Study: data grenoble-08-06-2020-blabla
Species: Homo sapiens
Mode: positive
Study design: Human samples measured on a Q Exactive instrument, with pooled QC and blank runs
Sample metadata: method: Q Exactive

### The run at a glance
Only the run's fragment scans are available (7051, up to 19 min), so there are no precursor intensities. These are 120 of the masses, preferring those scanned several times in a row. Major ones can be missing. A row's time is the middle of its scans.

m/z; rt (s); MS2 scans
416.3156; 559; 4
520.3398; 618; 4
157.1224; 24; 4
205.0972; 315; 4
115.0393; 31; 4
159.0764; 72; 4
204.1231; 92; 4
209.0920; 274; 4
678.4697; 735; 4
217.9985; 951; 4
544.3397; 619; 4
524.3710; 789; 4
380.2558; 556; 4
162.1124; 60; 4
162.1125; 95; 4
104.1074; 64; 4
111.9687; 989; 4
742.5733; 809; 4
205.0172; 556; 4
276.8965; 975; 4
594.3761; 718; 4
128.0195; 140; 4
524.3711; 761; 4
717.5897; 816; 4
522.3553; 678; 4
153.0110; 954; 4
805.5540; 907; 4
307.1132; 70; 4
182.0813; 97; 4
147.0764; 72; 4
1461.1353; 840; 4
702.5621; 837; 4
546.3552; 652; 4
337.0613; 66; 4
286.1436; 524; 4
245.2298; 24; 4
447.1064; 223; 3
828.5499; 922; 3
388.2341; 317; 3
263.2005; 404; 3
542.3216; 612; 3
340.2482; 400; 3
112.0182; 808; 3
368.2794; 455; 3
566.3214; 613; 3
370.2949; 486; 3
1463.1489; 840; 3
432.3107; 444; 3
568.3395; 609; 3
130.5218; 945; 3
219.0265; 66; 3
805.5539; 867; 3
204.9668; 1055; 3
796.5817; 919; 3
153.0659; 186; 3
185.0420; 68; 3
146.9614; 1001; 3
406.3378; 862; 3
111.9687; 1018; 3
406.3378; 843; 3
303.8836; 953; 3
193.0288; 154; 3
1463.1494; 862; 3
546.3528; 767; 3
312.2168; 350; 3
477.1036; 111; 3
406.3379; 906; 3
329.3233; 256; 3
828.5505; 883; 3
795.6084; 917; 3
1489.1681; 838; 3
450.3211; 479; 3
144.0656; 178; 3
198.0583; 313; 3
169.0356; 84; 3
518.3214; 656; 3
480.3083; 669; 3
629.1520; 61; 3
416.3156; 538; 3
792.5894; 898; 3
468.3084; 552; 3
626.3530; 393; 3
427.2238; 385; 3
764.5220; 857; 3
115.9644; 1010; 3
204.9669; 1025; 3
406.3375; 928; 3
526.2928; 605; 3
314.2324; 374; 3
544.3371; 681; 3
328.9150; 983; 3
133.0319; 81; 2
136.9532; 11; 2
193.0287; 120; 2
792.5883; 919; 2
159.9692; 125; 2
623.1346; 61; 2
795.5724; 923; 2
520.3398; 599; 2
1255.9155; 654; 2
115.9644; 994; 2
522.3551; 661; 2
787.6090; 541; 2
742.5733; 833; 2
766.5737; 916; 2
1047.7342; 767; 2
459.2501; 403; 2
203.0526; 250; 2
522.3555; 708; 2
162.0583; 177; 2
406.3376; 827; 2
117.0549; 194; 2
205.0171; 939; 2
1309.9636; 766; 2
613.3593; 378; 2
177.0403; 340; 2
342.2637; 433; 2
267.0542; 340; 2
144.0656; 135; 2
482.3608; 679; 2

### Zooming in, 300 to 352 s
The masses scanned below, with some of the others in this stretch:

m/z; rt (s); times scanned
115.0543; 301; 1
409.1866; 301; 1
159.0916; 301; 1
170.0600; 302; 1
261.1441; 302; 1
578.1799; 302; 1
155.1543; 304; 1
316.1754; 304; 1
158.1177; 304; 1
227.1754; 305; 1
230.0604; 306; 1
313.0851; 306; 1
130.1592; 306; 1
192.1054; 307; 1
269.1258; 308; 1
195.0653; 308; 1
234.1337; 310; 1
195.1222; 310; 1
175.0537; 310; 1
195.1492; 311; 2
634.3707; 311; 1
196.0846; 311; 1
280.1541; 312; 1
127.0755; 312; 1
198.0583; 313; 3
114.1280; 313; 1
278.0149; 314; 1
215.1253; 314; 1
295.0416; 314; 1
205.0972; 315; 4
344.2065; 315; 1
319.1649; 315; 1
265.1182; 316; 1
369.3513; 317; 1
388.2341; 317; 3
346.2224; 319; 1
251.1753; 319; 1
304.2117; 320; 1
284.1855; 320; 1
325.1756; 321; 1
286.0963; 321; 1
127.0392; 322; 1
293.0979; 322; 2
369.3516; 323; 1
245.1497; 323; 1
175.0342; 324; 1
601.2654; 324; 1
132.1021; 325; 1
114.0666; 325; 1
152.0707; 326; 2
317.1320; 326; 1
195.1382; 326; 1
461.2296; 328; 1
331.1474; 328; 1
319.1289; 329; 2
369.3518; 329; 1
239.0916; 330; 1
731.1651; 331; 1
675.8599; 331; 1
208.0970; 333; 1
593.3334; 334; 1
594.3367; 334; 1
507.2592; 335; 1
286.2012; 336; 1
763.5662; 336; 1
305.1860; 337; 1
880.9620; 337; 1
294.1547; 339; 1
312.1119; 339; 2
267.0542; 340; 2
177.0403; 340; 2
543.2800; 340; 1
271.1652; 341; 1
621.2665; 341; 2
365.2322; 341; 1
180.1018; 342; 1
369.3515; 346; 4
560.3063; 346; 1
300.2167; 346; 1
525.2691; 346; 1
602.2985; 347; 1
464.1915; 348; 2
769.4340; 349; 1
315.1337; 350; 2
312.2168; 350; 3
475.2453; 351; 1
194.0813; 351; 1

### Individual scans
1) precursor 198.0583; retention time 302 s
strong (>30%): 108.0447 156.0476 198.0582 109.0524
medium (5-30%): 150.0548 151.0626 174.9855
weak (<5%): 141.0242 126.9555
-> Ion formula C9H12NO2S+; adduct and structure open. Confidence 1.00. Likely class: Phenols.
Annotated peaks: 108.0447 C6H6NO+; 109.0524 C6H7NO+•; 150.0548 C8H8NO2+; 156.0476 C7H10NOS+; 198.0582 C9H12NO2S+ (precursor)

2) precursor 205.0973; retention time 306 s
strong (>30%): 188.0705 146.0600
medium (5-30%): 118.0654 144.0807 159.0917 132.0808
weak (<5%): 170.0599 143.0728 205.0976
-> Ion formula C11H13N2O2+; adduct and structure open. Confidence 1.00. Likely class: Indoles and derivatives.
Annotated peaks: 118.0654 C8H8N+; 132.0808 C9H10N+; 144.0807 C10H10N+; 146.0600 C9H8NO+; 159.0917 C10H11N2+; 170.0599 C11H8NO+; 188.0705 C11H10NO2+; 205.0976 C11H13N2O2+ (precursor)

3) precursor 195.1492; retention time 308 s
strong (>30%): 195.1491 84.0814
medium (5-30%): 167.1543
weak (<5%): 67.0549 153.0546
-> Ion formula C11H19N2O+; adduct and structure open. Confidence 0.99.
Annotated peaks: 84.0814 C5H10N+; 167.1543 C10H19N2+; 195.1491 C11H19N2O+ (precursor)

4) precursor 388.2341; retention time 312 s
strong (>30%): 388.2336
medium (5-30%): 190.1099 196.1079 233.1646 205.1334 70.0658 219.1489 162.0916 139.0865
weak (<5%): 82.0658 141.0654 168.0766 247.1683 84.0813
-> Level 2: urapidil | C20H29N5O3 | [M+H]+ | COc1ccccc1N1CCN(CCCNc2cc(=O)n(C)c(=O)n2C)CC1 A positional isomer or stereoisomer could give the same spectrum. Belongs to Diazinanes.
Annotated peaks: 70.0658 C4H8N+; 82.0658 C5H8N+; 84.0813 C5H10N+; 139.0865 C7H11N2O+; 162.0916 C10H12NO+; 168.0766 C7H10N3O2+ from *CNc1cc(=O)n(C)c(=O)n1C; 190.1099 C9H12N5+; 196.1079 C9H14N3O2+ from *CCCNc1cc(=O)n(C)c(=O)n1C; 205.1334 C12H17N2O+ from *CN1CCN(c2ccccc2OC)CC1; 219.1489 C11H17N5+•; 233.1646 C12H19N5+•; 247.1683 C14H21N3O+•; 388.2336 C20H30N5O3+ (precursor)

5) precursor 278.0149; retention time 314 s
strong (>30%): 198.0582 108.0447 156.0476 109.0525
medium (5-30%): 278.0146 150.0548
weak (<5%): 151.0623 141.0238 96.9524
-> [M+H]+ of C9H11NO5S2; best candidate, uncertain: 3-(methylthio)acetaminophen sulfate, CSc1cc(NC(C)=O)ccc1OS(=O)(=O)O. Confidence 0.58.
Annotated peaks: 108.0447 C6H6NO+; 109.0525 C6H7NO+•; 150.0548 C8H8NO2+; 156.0476 C7H10NOS+; 198.0582 C9H12NO2S+; 278.0146 C9H12NO5S2+ (precursor)
Structure candidates for C9H11NO5S2 [M+H]+, most likely first: 3-(methylthio)acetaminophen sulfate, CSc1cc(NC(C)=O)ccc1OS(=O)(=O)O (58%); something else (42%)

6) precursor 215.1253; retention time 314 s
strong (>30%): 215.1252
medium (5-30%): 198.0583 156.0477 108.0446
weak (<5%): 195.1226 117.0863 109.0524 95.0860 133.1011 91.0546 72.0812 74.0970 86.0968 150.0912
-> Ion formula C9H20NaO4+; adduct and structure open. Another ion of the same compound would help confirm this.

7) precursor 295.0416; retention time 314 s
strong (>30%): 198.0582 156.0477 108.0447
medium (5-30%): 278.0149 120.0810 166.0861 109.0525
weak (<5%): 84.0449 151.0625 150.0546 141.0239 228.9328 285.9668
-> Comes out with scan 5, and the two masses fit one molecule, C9H11NO5S2, as [M+H]+ there and [M+NH4]+ here. [M+NH4]+ of C9H11NO5S2; best candidate, uncertain: 3-(methylthio)acetaminophen sulfate, CSc1cc(NC(C)=O)ccc1OS(=O)(=O)O. Confidence 0.67. Likely class: Organic sulfuric acids and derivatives.
Annotated peaks: 84.0449 C4H6NO+; 108.0447 C6H6NO+; 120.0810 C8H10N+; 156.0477 C7H10NOS+; 198.0582 C9H12NO2S+
Structure candidates for C9H11NO5S2 [M+NH4]+, most likely first: 3-(methylthio)acetaminophen sulfate, CSc1cc(NC(C)=O)ccc1OS(=O)(=O)O (67%); something else (33%)

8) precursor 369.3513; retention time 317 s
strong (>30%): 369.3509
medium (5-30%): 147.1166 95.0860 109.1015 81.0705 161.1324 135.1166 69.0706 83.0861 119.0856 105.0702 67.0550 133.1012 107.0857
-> Ion formula C27H45+; adduct and structure open. Confidence 1.00. Likely class: Steroids and steroid derivatives.
Annotated peaks: 67.0550 C5H7+; 69.0706 C5H9+; 81.0705 C6H9+; 83.0861 C6H11+; 95.0860 C7H11+; 105.0702 C8H9+; 107.0857 C8H11+; 109.1015 C8H13+; 119.0856 C9H11+; 133.1012 C10H13+; 135.1166 C10H15+; 147.1166 C11H15+; 161.1324 C12H17+; 369.3509 C27H45+ (precursor)
Structure candidates, most likely first: Cholestan-3-One, CC(C)CCCC(C)C1CCC2C3CCC4CC(=O)CCC4(C)C3CCC12C as [M+H-H2O]+ (18%); 5-beta-cholestan-3-beta,6-beta-diol, CC(C)CCCC(C)C1CCC2C3CC(O)C4CC(O)CCC4(C)C3CCC12C as [M+H-2H2O]+ (7%); 5beta-cholestane-3alpha,7alpha-diol, CC(C)CCCC(C)C1CCC2C3C(O)CC4CC(O)CCC4(C)C3CCC12C as [M+H-2H2O]+ (6%); 5alpha-Hydroxycholesterol, CC(C)CCCC(C)C1CCC2C3CCC4(O)CC(O)CCC4(C)C3CCC12C as [M+H-2H2O]+ (6%); CC(C)CCCC(C)C1CCC2C3CCC4CC(O)CC(O)C4(C)C3CCC12C as [M+H-2H2O]+ (5%); something else (58%)

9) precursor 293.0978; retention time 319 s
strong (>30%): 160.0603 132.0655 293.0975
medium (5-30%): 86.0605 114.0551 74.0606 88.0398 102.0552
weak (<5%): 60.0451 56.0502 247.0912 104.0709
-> C10H16N2O8, seen as [M+H]+; assigned to EDTA, O=C(O)CN(CCN(CC(=O)O)CC(=O)O)CC(=O)O. Confidence 0.94. Likely class: Carboxylic acids and derivatives.
Annotated peaks: 56.0502 C3H6N+; 60.0451 C2H6NO+; 74.0606 C3H8NO+; 86.0605 C4H8NO+; 88.0398 C3H6NO2+; 102.0552 C4H8NO2+; 114.0551 C5H8NO2+; 132.0655 C5H10NO3+; 160.0603 C6H10NO4+ from *CCN(CC(=O)O)CC(=O)O; 293.0975 C10H17N2O8+ (precursor)
Structure candidates for C10H16N2O8 [M+H]+, most likely first: EDTA, O=C(O)CN(CCN(CC(=O)O)CC(=O)O)CC(=O)O (94%); something else (6%)

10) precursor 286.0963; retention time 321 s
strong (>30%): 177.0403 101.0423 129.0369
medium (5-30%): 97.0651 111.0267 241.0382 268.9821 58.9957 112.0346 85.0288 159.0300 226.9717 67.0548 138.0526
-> By mass alone: 97.0651 C6H9O+, 85.0288 C4H5O2+, 67.0548 C5H7+. Formula: undetermined. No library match.

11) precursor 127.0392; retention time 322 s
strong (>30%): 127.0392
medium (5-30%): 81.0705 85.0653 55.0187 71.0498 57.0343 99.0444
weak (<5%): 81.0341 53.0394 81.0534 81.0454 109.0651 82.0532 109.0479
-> Ion formula C6H7O3+; adduct and structure open.

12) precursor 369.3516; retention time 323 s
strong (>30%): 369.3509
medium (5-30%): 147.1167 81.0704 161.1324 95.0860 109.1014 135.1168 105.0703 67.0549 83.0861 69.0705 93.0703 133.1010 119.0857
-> Ion formula C27H45+; adduct and structure open. Confidence 1.00. Likely class: Steroids and steroid derivatives.
Annotated peaks: 67.0549 C5H7+; 69.0705 C5H9+; 81.0704 C6H9+; 83.0861 C6H11+; 93.0703 C7H9+; 95.0860 C7H11+; 105.0703 C8H9+; 109.1014 C8H13+; 119.0857 C9H11+; 133.1010 C10H13+; 135.1168 C10H15+; 147.1167 C11H15+; 161.1324 C12H17+; 369.3509 C27H45+ (precursor)
Structure candidates, most likely first: Cholestan-3-One, CC(C)CCCC(C)C1CCC2C3CCC4CC(=O)CCC4(C)C3CCC12C as [M+H-H2O]+ (18%); 5-beta-cholestan-3-beta,6-beta-diol, CC(C)CCCC(C)C1CCC2C3CC(O)C4CC(O)CCC4(C)C3CCC12C as [M+H-2H2O]+ (7%); 5beta-cholestane-3alpha,7alpha-diol, CC(C)CCCC(C)C1CCC2C3C(O)CC4CC(O)CCC4(C)C3CCC12C as [M+H-2H2O]+ (6%); 5alpha-Hydroxycholesterol, CC(C)CCCC(C)C1CCC2C3CCC4(O)CC(O)CCC4(C)C3CCC12C as [M+H-2H2O]+ (6%); CC(C)CCCC(C)C1CCC2C3CCC4CC(O)CC(O)C4(C)C3CCC12C as [M+H-2H2O]+ (5%); something else (58%)

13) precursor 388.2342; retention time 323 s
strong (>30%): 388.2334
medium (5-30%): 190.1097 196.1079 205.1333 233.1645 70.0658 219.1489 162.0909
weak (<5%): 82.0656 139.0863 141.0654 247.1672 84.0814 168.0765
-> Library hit: urapidil; C20H29N5O3; [M+H]+; COc1ccccc1N1CCN(CCCNc2cc(=O)n(C)c(=O)n2C)CC1.
Annotated peaks: 70.0658 C4H8N+; 82.0656 C5H8N+; 84.0814 C5H10N+; 139.0863 C7H11N2O+; 141.0654 C6H9N2O2+ from *c1cc(=O)n(C)c(=O)n1C; 168.0765 C7H10N3O2+ from *CNc1cc(=O)n(C)c(=O)n1C; 190.1097 C9H12N5+; 196.1079 C9H14N3O2+ from *CCCNc1cc(=O)n(C)c(=O)n1C; 219.1489 C11H17N5+•; 233.1645 C12H19N5+•; 388.2334 C20H30N5O3+ (precursor)

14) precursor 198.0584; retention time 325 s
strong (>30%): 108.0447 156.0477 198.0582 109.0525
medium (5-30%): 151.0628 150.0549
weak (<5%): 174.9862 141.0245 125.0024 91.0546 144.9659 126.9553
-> Ion formula C9H12NO2S+; adduct and structure open. Confidence 1.00. Likely class: Phenols.
Annotated peaks: 108.0447 C6H6NO+; 109.0525 C6H7NO+•; 150.0549 C8H8NO2+; 156.0477 C7H10NOS+; 198.0582 C9H12NO2S+ (precursor)

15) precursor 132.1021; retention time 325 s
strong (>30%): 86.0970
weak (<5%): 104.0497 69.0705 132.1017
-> Tentatively Isoleucine, CCC(C)C(N)C(=O)O or a related isomer (C6H13NO2, [M+H]+). Confidence 0.53. Likely class: Carboxylic acids and derivatives.
Annotated peaks: 69.0705 C5H9+; 86.0970 C5H12N+; 132.1017 C6H14NO2+ (precursor)

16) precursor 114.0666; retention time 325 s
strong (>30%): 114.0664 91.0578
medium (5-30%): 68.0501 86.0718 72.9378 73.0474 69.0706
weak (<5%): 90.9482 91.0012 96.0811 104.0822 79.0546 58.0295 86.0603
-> Losses from the precursor: CO to 86.0718. By mass alone: 86.0718 C3H8N3+, 86.0603 C4H8NO+, 69.0706 C5H9+, 68.0501 C4H6N+. Formula: undetermined. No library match.

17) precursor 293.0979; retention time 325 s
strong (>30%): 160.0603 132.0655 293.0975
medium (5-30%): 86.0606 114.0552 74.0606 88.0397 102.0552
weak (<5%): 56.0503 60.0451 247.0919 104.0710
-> C10H16N2O8, seen as [M+H]+; assigned to EDTA, O=C(O)CN(CCN(CC(=O)O)CC(=O)O)CC(=O)O. Confidence 0.94. Likely class: Carboxylic acids and derivatives.
Annotated peaks: 56.0503 C3H6N+; 74.0606 C3H8NO+; 86.0606 C4H8NO+; 88.0397 C3H6NO2+; 102.0552 C4H8NO2+; 114.0552 C5H8NO2+; 132.0655 C5H10NO3+; 160.0603 C6H10NO4+ from *CCN(CC(=O)O)CC(=O)O; 293.0975 C10H17N2O8+ (precursor)
Structure candidates for C10H16N2O8 [M+H]+, most likely first: EDTA, O=C(O)CN(CCN(CC(=O)O)CC(=O)O)CC(=O)O (94%); something else (6%)

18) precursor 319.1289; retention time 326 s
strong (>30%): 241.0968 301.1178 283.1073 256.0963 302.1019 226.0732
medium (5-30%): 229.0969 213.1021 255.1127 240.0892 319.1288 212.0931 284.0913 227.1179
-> Likely formula C16H18N2O5 ([M+H]+, ion C16H19N2O5+).

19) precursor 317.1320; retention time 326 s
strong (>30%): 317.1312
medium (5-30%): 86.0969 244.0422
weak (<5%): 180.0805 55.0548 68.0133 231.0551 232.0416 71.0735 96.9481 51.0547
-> [M+H]+ of C17H20N2O2S; best candidate, uncertain: 3-(5,5-dioxophenothiazin-10-yl)-N,2-dimethylpropan-1-amine, CNCC(C)CN1c2ccccc2S(=O)(=O)c2ccccc21. Confidence 0.62. Likely class: Benzothiazines.
Annotated peaks: 55.0548 C4H7+; 68.0133 C3H2NO+; 86.0969 C5H12N+; 180.0805 C13H10N+; 317.1312 C17H21N2O2S+ (precursor)
Structure candidates for C17H20N2O2S [M+H]+, most likely first: 3-(5,5-dioxophenothiazin-10-yl)-N,2-dimethylpropan-1-amine, CNCC(C)CN1c2ccccc2S(=O)(=O)c2ccccc21 (62%); something else (38%)

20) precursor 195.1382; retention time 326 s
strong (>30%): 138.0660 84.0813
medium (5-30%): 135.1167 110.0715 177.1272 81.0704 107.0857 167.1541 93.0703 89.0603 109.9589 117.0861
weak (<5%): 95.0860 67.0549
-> Losses from the precursor: H2O to 177.1272, C2H4O2 to 135.1167. By mass alone: 107.0857 C8H11+, 93.0703 C7H9+, 89.0603 C4H9O2+, 81.0704 C6H9+. Formula: undetermined. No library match.

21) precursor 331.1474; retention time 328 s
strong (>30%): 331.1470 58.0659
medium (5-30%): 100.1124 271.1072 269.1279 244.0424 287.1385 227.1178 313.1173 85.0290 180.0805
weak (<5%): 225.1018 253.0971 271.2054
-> Tentatively Oxomemazine, CC(CN(C)C)CN1c2ccccc2S(=O)(=O)c2ccccc21 or a related isomer (C18H22N2O2S, [M+H]+). Confidence 0.51. Likely class: Benzothiazines.
Annotated peaks: 58.0659 C3H8N+; 85.0290 C4H5O2+; 100.1124 C6H14N+; 180.0805 C13H10N+; 227.1178 C14H15N2O+; 253.0971 C15H13N2O2+; 331.1470 C18H23N2O2S+ (precursor)
Structure candidates for C18H22N2O2S [M+H]+, most likely first: Oxomemazine, CC(CN(C)C)CN1c2ccccc2S(=O)(=O)c2ccccc21 (41%); CC(CN(C)C)CN1c2ccccc2Sc2cc(O)c(O)cc21 (18%); CC(CN(C)C)CN1c2ccc(O)cc2Sc2ccc(O)cc21 (10%); something else (31%)

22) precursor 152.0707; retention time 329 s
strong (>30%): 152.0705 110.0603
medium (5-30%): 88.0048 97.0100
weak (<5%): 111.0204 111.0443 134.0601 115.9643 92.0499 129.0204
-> [M+H]+, C8H9NO2, CC(=O)Nc1ccc(O)cc1, Acetaminophen [level 2] The isomer 3-Acetamidophenol (CC(=O)Nc1cccc(O)c1) fits about as well. Compound class: Benzenoids / Phenols.
Annotated peaks: 92.0499 C6H6N+; 110.0603 C6H8NO+; 111.0443 C6H7O2+; 134.0601 C8H8NO+; 152.0705 C8H10NO2+ (precursor)

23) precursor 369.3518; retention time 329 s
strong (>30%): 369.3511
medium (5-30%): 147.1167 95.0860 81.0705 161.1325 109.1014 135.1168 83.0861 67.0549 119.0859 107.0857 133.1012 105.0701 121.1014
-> Ion formula C27H45+; adduct and structure open. Confidence 1.00. Likely class: Steroids and steroid derivatives.
Annotated peaks: 67.0549 C5H7+; 81.0705 C6H9+; 83.0861 C6H11+; 95.0860 C7H11+; 105.0701 C8H9+; 107.0857 C8H11+; 109.1014 C8H13+; 119.0859 C9H11+; 121.1014 C9H13+; 133.1012 C10H13+; 135.1168 C10H15+; 147.1167 C11H15+; 161.1325 C12H17+; 369.3511 C27H45+ (precursor)
Structure candidates, most likely first: Cholestan-3-One, CC(C)CCCC(C)C1CCC2C3CCC4CC(=O)CCC4(C)C3CCC12C as [M+H-H2O]+ (18%); 5-beta-cholestan-3-beta,6-beta-diol, CC(C)CCCC(C)C1CCC2C3CC(O)C4CC(O)CCC4(C)C3CCC12C as [M+H-2H2O]+ (7%); 5beta-cholestane-3alpha,7alpha-diol, CC(C)CCCC(C)C1CCC2C3C(O)CC4CC(O)CCC4(C)C3CCC12C as [M+H-2H2O]+ (6%); 5alpha-Hydroxycholesterol, CC(C)CCCC(C)C1CCC2C3CCC4(O)CC(O)CCC4(C)C3CCC12C as [M+H-2H2O]+ (6%); CC(C)CCCC(C)C1CCC2C3CCC4CC(O)CC(O)C4(C)C3CCC12C as [M+H-2H2O]+ (5%); something else (58%)

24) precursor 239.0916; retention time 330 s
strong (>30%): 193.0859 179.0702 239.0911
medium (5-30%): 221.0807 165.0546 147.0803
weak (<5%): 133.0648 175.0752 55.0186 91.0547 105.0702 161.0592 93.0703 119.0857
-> Likely formula C12H14O5 ([M+H]+, ion C12H15O5+). Confidence 0.80.
Annotated peaks: 55.0186 C3H3O+; 91.0547 C7H7+; 133.0648 C9H9O+; 147.0803 C10H11O+; 165.0546 C9H9O3+; 175.0752 C11H11O2+; 179.0702 C10H11O3+; 193.0859 C11H13O3+; 221.0807 C12H13O4+; 239.0911 C12H15O5+ (precursor)
Structure candidates for C12H14O5 [M+H]+, most likely first: 3-carboxy-4-methyl-5-propylene-2-furanpropanoic acid, CC=Cc1oc(CCC(=O)O)c(C(=O)O)c1C (40%); 3,4-dimethyl-5-carboxyethyl-2-furanacrylic acid, Cc1c(C=CC(=O)O)oc(CCC(=O)O)c1C (5%); something else (55%)

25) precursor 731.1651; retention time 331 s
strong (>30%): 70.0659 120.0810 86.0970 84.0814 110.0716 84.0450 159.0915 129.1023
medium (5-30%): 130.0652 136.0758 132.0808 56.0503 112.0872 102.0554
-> By mass alone: 136.0758 C8H10NO+, 132.0808 C9H10N+, 130.0652 C9H8N+, 129.1023 C6H13N2O+, 120.0810 C8H10N+, 112.0872 C5H10N3+, 110.0716 C5H8N3+, 102.0554 C4H8NO2+, 86.0970 C5H12N+, 84.0814 C5H10N+, 84.0450 C4H6NO+. Commonly read as 136.0758 (tyrosine immonium), 130.0652 (indole methylene), 120.0810 (phenylalanine immonium), though other structures fit. Formula: undetermined. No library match.

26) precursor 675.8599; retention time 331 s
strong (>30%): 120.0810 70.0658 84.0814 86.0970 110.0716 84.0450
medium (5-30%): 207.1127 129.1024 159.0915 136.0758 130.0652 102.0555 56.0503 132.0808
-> By mass alone: 136.0758 C8H10NO+, 132.0808 C9H10N+, 130.0652 C9H8N+, 129.1024 C6H13N2O+, 120.0810 C8H10N+, 110.0716 C5H8N3+, 102.0555 C4H8NO2+, 86.0970 C5H12N+, 84.0814 C5H10N+, 84.0450 C4H6NO+. Commonly read as 136.0758 (tyrosine immonium), 130.0652 (indole methylene), 120.0810 (phenylalanine immonium), though other structures fit. Formula: undetermined. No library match.

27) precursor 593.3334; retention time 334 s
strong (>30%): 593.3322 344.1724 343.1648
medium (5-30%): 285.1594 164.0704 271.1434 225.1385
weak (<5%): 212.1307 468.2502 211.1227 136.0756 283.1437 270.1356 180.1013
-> Likely formula C33H44N4O6 ([M+H]+, ion C33H45N4O6+).

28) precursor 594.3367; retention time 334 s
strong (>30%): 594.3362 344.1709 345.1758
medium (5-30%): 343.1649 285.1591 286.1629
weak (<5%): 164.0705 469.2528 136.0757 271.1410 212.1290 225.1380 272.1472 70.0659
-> Best ion formula, uncertain: C33H45N4O6+. What was isolated is the M+1 isotope of that ion.

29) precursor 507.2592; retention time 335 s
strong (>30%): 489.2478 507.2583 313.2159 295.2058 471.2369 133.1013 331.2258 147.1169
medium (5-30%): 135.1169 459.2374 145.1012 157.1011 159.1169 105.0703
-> Ion formula C27H39O9+; adduct and structure open. Confidence 0.92. Likely class: Steroids and steroid derivatives.
Annotated peaks: 105.0703 C8H9+; 133.1013 C10H13+; 135.1169 C10H15+; 145.1012 C11H13+; 147.1169 C11H15+; 157.1011 C12H13+; 159.1169 C12H15+; 295.2058 C21H27O+; 507.2583 C27H39O9+ (precursor)
Structure candidates, most likely first: Cortolone-3-glucuronide, CC12CC(OC3OC(C(=O)O)C(O)C(O)C3O)CCC1CCC1C2C(=O)CC2(C)C1CCC2(O)C(O)CO as [M+H-2H2O]+ (18%); CC12CCC(OC3OC(C(=O)O)C(O)C(O)C3O)CC1CCC1C2C(O)CC2(C)C1CCC2(O)C(=O)CO as [M+H-2H2O]+ (11%); CC12CC(=O)C3C(CCC4CC(OC5OC(C(=O)O)C(O)C(O)C5O)CCC43C)C1CCC2C(=O)CO as [M+H-H2O]+ (6%); CC12CC(=O)C3C(CCC4CC(O)CCC43C)C1CCC2C(=O)COC1OC(C(=O)O)C(O)C(O)C1O as [M+H-H2O]+ (4%); something else (61%)

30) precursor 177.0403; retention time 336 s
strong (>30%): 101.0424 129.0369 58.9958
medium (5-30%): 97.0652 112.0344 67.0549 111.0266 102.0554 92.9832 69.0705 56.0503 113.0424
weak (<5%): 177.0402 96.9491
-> Best ion formula, uncertain: C7H13OS2+. Confidence 0.53.
Annotated peaks: 58.9958 C2H3S+; 67.0549 C5H7+; 69.0705 C5H9+; 92.9832 C2H5S2+; 97.0652 C6H9O+; 101.0424 C5H9S+; 111.0266 C6H7S+; 113.0424 C6H9S+; 129.0369 C6H9OS+; 177.0402 C7H13OS2+ (precursor)

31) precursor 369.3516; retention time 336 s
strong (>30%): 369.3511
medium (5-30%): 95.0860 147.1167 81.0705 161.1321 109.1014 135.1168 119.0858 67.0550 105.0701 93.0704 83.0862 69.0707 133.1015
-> Ion formula C27H45+; adduct and structure open. Confidence 1.00. Likely class: Steroids and steroid derivatives.
Annotated peaks: 67.0550 C5H7+; 69.0707 C5H9+; 81.0705 C6H9+; 83.0862 C6H11+; 93.0704 C7H9+; 95.0860 C7H11+; 105.0701 C8H9+; 109.1014 C8H13+; 119.0858 C9H11+; 133.1015 C10H13+; 135.1168 C10H15+; 147.1167 C11H15+; 161.1321 C12H17+; 369.3511 C27H45+ (precursor)
Structure candidates, most likely first: Cholestan-3-One, CC(C)CCCC(C)C1CCC2C3CCC4CC(=O)CCC4(C)C3CCC12C as [M+H-H2O]+ (18%); 5-beta-cholestan-3-beta,6-beta-diol, CC(C)CCCC(C)C1CCC2C3CC(O)C4CC(O)CCC4(C)C3CCC12C as [M+H-2H2O]+ (7%); 5beta-cholestane-3alpha,7alpha-diol, CC(C)CCCC(C)C1CCC2C3C(O)CC4CC(O)CCC4(C)C3CCC12C as [M+H-2H2O]+ (6%); 5alpha-Hydroxycholesterol, CC(C)CCCC(C)C1CCC2C3CCC4(O)CC(O)CCC4(C)C3CCC12C as [M+H-2H2O]+ (6%); CC(C)CCCC(C)C1CCC2C3CCC4CC(O)CC(O)C4(C)C3CCC12C as [M+H-2H2O]+ (5%); something else (58%)

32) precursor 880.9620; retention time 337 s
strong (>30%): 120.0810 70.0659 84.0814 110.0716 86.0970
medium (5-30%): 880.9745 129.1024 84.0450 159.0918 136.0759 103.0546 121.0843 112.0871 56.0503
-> By mass alone: 159.0918 C10H11N2+, 136.0759 C8H10NO+, 129.1024 C6H13N2O+, 120.0810 C8H10N+, 112.0871 C5H10N3+, 110.0716 C5H8N3+, 103.0546 C8H7+, 86.0970 C5H12N+, 84.0814 C5H10N+, 84.0450 C4H6NO+. Commonly read as 120.0810 (phenylalanine immonium), 110.0716 (histidine immonium), 86.0970 (leucine or isoleucine immonium), though other structures fit. Formula: undetermined. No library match.

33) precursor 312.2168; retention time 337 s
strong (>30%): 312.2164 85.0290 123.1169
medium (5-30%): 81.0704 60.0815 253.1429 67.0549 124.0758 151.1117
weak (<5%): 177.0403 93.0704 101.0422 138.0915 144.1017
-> Fragments are those of a acylcarnitine. Mass fits CAR 10:2, C17H29NO4, as [M+H]+.
Annotated peaks: 60.0815 C3H10N+; 67.0549 C5H7+; 81.0704 C6H9+; 85.0290 C4H5O2+; 123.1169 C9H15+; 124.0758 C7H10NO+; 151.1117 C10H15O+; 312.2164 C17H30NO4+ (precursor)

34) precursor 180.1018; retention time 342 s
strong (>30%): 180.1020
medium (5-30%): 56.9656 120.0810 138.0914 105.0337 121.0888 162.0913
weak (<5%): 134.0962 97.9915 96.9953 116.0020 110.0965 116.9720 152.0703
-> Ion formula C10H14NO2+; adduct and structure open. Confidence 0.99.
Annotated peaks: 105.0337 C7H5O+; 110.0965 C7H12N+; 120.0810 C8H10N+; 121.0888 C8H11N+•; 134.0962 C9H12N+; 138.0914 C8H12NO+; 152.0703 C8H10NO2+; 162.0913 C10H12NO+; 180.1020 C10H14NO2+ (precursor)

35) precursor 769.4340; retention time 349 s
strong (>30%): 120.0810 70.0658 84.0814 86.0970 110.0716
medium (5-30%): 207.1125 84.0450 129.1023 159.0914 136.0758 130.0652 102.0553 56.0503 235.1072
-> By mass alone: 136.0758 C8H10NO+, 130.0652 C9H8N+, 129.1023 C6H13N2O+, 120.0810 C8H10N+, 110.0716 C5H8N3+, 102.0553 C4H8NO2+, 86.0970 C5H12N+, 84.0814 C5H10N+, 84.0450 C4H6NO+, 70.0658 C4H8N+. Commonly read as 136.0758 (tyrosine immonium), 130.0652 (indole methylene), 120.0810 (phenylalanine immonium), though other structures fit. Formula: undetermined. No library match.

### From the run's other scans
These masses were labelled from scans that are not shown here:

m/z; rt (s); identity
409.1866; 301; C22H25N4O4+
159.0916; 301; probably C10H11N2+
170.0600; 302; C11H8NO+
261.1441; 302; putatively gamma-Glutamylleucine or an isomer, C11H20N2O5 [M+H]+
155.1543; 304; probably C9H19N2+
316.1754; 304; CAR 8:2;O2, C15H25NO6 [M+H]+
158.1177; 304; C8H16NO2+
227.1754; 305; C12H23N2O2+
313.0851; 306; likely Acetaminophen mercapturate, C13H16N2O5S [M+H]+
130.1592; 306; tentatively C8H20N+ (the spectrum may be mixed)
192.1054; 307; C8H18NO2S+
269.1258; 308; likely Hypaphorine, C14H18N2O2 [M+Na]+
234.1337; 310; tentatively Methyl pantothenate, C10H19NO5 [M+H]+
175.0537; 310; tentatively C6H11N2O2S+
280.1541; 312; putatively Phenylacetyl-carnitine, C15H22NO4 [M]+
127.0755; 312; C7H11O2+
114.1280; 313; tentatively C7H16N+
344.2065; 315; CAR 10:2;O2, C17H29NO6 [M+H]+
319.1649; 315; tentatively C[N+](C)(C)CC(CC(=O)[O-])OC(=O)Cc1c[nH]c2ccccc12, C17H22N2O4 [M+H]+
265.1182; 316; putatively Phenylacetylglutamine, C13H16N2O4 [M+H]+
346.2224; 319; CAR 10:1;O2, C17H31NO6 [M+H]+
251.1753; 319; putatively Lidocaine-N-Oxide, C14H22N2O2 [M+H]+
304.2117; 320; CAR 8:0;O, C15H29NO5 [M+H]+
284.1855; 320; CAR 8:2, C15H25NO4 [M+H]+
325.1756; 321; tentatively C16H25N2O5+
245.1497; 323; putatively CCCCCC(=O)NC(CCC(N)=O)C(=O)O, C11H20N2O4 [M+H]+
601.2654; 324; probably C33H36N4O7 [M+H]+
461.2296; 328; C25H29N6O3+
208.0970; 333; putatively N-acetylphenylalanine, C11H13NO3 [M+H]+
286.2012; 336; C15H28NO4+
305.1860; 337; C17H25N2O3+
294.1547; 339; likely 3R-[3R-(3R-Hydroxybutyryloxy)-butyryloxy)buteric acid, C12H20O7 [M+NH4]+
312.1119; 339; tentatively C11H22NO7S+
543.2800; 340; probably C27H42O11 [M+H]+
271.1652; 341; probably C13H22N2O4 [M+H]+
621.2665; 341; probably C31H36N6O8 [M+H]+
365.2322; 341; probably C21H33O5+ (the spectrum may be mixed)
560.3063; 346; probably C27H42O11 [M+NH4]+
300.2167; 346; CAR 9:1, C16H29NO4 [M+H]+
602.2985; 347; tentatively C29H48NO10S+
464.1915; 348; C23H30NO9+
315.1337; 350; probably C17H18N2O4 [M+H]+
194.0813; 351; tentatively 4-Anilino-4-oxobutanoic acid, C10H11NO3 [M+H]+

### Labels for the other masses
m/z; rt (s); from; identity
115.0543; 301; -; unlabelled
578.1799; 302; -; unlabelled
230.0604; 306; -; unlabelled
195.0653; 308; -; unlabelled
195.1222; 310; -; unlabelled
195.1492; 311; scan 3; C11H19N2O+
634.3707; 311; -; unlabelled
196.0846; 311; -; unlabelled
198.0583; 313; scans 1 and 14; C9H12NO2S+
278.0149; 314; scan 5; tentatively 3-(methylthio)acetaminophen sulfate, C9H11NO5S2 [M+H]+
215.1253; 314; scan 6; probably C9H20NaO4+
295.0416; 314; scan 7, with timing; probably [M+NH4]+ of the molecule that gives 278.0149 (tentatively 3-(methylthio)acetaminophen sulfate)
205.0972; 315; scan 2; C11H13N2O2+
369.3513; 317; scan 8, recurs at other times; C27H45+ (perhaps background, or a peak's tail)
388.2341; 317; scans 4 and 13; putatively urapidil, C20H29N5O3 [M+H]+
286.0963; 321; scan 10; unlabelled
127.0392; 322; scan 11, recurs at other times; probably C6H7O3+ (perhaps background, or a peak's tail)
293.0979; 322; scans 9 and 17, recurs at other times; EDTA, C10H16N2O8 [M+H]+, usually a lab contaminant (perhaps background, or a peak's tail)
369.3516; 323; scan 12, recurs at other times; C27H45+ (perhaps background, or a peak's tail)
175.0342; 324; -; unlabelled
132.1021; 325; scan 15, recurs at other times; tentatively Isoleucine or an isomer, C6H13NO2 [M+H]+ (perhaps background, or a peak's tail)
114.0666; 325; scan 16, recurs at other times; unlabelled (perhaps background, or a peak's tail)
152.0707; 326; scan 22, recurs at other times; putatively Acetaminophen or an isomer, C8H9NO2 [M+H]+ (perhaps background, or a peak's tail)
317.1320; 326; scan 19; tentatively 3-(5,5-dioxophenothiazin-10-yl)-N,2-dimethylpropan-1-amine, C17H20N2O2S [M+H]+
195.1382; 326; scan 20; unlabelled
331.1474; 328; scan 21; tentatively Oxomemazine or an isomer, C18H22N2O2S [M+H]+
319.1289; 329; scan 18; probably C16H18N2O5 [M+H]+
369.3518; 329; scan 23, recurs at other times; C27H45+ (perhaps background, or a peak's tail)
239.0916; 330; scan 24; probably C12H14O5 [M+H]+
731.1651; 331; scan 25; unlabelled
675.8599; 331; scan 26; unlabelled
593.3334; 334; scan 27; probably C33H44N4O6 [M+H]+
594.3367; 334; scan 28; perhaps an isotope peak of C33H45N4O6+
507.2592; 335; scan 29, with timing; probably [M+H-2H2O]+ of the molecule that gives 543.2800 (C27H42O11)
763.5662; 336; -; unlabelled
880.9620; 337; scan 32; unlabelled
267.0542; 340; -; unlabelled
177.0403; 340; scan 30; tentatively C7H13OS2+
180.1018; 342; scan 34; C10H14NO2+
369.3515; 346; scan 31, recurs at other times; C27H45+ (perhaps background, or a peak's tail)
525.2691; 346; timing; probably [M+H-H2O]+ of the molecule that gives 560.3063 (C27H42O11)
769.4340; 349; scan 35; unlabelled
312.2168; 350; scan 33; CAR 10:2, C17H29NO4 [M+H]+
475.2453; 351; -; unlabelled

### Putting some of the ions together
- At 314 s, 2 masses probably come from one molecule, tentatively 3-(methylthio)acetaminophen sulfate (C9H11NO5S2): 278.0149 [M+H]+ and 295.0416 [M+NH4]+.
- At 340 s, 2 masses probably come from one molecule, C27H42O11: 543.2800 [M+H]+ and 507.2592 [M+H-2H2O]+.
- At 346 s, 2 masses probably come from one molecule, C27H42O11: 560.3063 [M+NH4]+ and 525.2691 [M+H-H2O]+.